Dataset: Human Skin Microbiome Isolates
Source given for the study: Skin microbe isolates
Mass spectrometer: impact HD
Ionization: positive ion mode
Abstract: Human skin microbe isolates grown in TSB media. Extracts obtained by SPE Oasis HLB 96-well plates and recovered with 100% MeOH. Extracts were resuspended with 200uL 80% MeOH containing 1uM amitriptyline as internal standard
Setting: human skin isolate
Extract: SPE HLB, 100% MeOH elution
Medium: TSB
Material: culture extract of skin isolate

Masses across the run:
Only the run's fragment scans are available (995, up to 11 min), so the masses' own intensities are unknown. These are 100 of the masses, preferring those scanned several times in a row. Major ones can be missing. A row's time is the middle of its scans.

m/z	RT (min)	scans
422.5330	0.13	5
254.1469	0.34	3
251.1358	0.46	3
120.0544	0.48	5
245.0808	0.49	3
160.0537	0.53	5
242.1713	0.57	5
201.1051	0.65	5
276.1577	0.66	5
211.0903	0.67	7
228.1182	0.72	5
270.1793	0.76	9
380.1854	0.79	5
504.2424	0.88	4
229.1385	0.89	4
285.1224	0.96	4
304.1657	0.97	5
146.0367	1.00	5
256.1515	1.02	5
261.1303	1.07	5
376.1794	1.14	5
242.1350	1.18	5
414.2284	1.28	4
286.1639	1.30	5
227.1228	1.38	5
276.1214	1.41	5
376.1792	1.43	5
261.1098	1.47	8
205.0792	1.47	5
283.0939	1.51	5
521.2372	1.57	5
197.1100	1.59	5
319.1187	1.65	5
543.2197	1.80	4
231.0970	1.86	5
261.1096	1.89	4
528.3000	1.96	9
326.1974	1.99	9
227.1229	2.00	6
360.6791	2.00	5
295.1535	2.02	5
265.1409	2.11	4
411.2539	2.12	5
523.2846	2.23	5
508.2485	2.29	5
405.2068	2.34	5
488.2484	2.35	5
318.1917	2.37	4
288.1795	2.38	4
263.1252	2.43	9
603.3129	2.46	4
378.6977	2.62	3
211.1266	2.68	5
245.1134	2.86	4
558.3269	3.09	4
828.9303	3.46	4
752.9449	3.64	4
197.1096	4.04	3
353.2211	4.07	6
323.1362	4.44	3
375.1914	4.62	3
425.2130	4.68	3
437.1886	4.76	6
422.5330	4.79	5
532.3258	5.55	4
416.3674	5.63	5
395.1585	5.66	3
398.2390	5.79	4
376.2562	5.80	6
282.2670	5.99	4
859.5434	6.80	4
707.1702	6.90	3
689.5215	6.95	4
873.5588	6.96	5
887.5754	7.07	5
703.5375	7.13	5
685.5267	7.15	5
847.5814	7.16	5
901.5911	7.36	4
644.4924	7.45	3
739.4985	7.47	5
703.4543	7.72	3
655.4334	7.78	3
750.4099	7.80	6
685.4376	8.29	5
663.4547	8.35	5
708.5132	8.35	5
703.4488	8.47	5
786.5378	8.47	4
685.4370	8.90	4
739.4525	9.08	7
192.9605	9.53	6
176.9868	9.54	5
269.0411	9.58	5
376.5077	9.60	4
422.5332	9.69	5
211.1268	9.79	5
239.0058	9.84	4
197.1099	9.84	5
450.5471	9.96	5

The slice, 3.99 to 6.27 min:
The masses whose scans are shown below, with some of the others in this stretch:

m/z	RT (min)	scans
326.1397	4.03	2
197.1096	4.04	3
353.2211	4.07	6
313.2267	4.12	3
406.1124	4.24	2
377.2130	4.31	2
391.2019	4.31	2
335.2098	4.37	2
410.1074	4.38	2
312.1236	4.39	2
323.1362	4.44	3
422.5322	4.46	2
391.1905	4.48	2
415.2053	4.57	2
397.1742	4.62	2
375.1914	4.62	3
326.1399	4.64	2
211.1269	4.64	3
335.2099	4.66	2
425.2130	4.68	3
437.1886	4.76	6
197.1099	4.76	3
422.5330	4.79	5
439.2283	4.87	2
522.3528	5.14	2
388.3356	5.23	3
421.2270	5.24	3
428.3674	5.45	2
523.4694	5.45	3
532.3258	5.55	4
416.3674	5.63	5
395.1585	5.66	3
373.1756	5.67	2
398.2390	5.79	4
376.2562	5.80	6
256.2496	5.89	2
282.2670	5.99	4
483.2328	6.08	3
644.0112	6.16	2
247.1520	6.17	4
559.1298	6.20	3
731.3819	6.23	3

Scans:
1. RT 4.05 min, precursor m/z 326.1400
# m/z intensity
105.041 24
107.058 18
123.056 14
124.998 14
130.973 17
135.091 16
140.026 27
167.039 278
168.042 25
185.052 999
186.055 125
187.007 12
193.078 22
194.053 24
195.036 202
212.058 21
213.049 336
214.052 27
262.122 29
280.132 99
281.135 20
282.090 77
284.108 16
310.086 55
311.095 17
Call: Tentative composition C19H20NO4+. Much of the strong signal is not assigned to this ion.

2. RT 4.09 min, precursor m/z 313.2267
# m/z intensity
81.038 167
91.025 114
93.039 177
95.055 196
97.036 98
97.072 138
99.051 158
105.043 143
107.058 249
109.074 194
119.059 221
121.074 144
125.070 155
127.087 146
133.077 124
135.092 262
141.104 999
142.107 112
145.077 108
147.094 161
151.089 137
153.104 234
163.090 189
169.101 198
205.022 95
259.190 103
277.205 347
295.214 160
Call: Mass differences fit 2 H2O to 277.205. By mass alone: 169.101 C13H13+, 127.087 C6H11N2O+.

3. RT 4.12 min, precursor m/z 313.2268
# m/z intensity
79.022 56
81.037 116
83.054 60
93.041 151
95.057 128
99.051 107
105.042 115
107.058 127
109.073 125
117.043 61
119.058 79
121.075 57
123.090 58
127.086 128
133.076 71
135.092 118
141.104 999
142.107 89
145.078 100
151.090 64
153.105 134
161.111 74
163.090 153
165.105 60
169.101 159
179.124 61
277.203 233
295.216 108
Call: Mass differences fit H2O to 295.216. By mass alone: 169.101 C13H13+, 135.092 C8H11N2+, 133.076 C8H9N2+, 127.086 C6H11N2O+.

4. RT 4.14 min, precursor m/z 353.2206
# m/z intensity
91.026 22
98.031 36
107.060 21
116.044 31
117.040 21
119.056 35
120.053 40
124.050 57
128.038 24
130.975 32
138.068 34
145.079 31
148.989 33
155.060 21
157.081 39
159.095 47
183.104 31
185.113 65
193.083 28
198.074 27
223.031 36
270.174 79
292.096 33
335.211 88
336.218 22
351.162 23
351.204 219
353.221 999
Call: By mass alone: 124.050 C5H6N3O+, 107.060 C6H7N2+.

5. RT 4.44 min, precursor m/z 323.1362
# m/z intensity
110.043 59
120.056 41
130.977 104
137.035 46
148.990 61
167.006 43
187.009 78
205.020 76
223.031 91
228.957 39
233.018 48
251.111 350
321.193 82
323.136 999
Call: Mass differences fit C8H13NO5 to 120.056. By mass alone: 120.056 C6H6N3+.

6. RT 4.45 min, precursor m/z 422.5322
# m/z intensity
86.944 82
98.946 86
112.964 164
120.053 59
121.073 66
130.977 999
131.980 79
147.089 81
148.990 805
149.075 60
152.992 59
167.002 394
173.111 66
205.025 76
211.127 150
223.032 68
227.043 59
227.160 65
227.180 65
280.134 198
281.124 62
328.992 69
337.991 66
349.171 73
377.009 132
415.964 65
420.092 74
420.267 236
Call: Likely inorganic or metal-containing ion.

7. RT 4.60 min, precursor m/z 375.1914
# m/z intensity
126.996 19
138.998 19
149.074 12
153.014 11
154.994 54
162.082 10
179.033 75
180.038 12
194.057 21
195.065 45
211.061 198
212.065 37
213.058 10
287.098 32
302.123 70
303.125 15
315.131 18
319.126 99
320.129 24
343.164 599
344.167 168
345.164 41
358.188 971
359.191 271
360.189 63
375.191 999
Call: Tentative composition C20H27N2O5+. This ion alone may not settle the call.

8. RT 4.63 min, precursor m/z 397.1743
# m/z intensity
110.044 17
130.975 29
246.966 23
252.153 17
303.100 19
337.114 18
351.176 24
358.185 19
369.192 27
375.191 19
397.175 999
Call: Tentative composition C20H26N2NaO5+. A better scan would help confirm this.

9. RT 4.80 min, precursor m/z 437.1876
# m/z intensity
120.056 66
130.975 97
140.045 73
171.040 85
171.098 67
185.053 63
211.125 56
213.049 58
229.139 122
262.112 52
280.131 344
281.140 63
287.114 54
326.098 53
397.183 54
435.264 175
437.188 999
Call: By mass alone: 171.040 C6H7N2O4+, 140.045 C5H6N3O2+, 120.056 C6H6N3+.

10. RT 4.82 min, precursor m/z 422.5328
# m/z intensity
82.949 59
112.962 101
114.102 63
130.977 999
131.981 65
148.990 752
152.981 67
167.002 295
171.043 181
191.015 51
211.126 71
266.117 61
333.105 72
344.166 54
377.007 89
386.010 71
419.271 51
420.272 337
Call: Likely inorganic or metal-containing ion.

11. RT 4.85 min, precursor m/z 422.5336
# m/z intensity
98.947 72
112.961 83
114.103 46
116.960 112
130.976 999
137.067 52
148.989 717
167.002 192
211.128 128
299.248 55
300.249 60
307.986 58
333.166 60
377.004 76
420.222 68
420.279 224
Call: Likely inorganic or metal-containing ion.

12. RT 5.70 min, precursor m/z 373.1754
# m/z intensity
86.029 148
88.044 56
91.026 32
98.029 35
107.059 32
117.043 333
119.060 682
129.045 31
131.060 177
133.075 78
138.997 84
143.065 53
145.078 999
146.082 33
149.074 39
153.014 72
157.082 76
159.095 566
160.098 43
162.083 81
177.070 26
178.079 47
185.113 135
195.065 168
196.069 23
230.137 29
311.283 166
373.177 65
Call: Tentative composition C20H25N2O5+. This ion alone may not settle the call. Much of the strong signal is not assigned to this ion.

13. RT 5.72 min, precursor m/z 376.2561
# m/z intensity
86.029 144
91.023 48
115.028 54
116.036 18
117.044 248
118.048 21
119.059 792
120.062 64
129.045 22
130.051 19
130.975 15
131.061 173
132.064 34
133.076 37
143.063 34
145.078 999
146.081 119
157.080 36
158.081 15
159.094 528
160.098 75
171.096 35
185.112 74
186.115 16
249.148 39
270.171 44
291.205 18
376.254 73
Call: By mass alone: 131.061 C8H7N2+, 117.044 C7H5N2+.

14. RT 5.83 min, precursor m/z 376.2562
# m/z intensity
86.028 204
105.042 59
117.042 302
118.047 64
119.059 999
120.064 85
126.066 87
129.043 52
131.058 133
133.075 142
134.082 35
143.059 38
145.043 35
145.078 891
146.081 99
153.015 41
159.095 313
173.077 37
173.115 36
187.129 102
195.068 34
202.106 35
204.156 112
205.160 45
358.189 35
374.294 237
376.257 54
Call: By mass alone: 133.075 C8H9N2+, 126.066 C5H8N3O+.

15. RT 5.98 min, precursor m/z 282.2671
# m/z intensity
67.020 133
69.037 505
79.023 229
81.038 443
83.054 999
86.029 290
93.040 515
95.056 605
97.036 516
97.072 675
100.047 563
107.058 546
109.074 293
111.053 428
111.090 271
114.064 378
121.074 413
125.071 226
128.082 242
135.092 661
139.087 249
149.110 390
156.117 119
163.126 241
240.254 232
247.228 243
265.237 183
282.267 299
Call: No confident match or formula.

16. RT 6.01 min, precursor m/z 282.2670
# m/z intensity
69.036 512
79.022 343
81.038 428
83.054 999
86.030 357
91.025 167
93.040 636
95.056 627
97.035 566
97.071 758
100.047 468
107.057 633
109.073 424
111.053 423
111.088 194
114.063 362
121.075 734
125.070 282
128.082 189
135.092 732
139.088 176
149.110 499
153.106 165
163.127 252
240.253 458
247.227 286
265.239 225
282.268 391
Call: Mass differences fit NH3 to 265.239.

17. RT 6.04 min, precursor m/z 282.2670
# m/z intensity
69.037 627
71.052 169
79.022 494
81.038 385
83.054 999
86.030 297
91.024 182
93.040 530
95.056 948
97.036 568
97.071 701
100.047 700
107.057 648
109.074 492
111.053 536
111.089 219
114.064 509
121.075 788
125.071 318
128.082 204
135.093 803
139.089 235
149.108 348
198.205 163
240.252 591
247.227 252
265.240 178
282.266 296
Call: Mass differences fit NH3 to 265.240.

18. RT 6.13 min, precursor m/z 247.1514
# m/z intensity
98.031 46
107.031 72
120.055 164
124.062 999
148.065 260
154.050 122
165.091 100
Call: Not annotated.

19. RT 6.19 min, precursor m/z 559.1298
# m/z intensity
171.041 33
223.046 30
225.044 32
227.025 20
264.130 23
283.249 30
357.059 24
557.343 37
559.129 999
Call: Tentative composition C26H25ClN6NaO3S+. A better scan would help confirm this.
Possible structures for C26H25ClN6O3S [M+Na]+ (probability): 0.08 N#CCCN(C1CCCC1)S(=O)(=O)c1ccc(Nc2ncc3c(n2)-c2ccc(Cl)cc2NC(=O)C3)cc1; 0.03 [C-]#[N+]CCN(C1CCCC1)S(=O)(=O)c1ccc(Nc2ncc3c(n2)-c2ccc(Cl)cc2NC(=O)C3)cc1; 0.89 something else

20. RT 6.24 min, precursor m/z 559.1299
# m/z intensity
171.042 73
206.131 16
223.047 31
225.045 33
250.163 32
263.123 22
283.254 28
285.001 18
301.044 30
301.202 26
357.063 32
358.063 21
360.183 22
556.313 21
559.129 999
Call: Tentative composition C26H25ClN6NaO3S+. A better scan would help confirm this.
Possible structures for C26H25ClN6O3S [M+Na]+ (probability): 0.08 N#CCCN(C1CCCC1)S(=O)(=O)c1ccc(Nc2ncc3c(n2)-c2ccc(Cl)cc2NC(=O)C3)cc1; 0.03 [C-]#[N+]CCN(C1CCCC1)S(=O)(=O)c1ccc(Nc2ncc3c(n2)-c2ccc(Cl)cc2NC(=O)C3)cc1; 0.89 something else
Assigned peaks: m/z 360.183 C21H22N5O+; m/z 559.129 C26H25ClN6NaO3S+ (precursor)

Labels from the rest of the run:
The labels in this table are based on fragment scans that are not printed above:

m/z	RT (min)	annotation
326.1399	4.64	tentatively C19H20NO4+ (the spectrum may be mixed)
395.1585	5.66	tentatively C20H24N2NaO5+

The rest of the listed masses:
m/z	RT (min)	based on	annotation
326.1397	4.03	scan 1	tentatively C19H20NO4+ (the spectrum may be mixed)
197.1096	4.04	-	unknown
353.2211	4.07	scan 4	unknown
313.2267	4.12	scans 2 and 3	unknown
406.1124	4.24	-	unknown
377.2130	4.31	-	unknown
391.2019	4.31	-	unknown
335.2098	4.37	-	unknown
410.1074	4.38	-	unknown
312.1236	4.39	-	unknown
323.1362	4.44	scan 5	unknown
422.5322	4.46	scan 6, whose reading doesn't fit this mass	unknown
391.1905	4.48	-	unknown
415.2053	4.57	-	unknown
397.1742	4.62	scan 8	tentatively C20H26N2NaO5+
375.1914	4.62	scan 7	tentatively C20H27N2O5+
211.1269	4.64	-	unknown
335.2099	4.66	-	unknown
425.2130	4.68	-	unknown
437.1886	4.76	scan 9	unknown
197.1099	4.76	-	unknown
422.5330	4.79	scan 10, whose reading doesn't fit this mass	unknown
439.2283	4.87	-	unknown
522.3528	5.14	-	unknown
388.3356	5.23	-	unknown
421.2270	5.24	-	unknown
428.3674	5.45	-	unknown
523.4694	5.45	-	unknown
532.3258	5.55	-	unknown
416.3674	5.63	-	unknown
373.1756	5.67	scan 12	tentatively C20H25N2O5+ (the spectrum may be mixed)
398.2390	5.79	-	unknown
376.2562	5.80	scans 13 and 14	unknown
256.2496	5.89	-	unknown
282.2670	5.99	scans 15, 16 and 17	unknown
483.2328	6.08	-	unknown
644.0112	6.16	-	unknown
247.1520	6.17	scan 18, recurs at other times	unknown (perhaps background, or a peak's tail)
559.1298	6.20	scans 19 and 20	tentatively C26H25ClN6NaO3S+
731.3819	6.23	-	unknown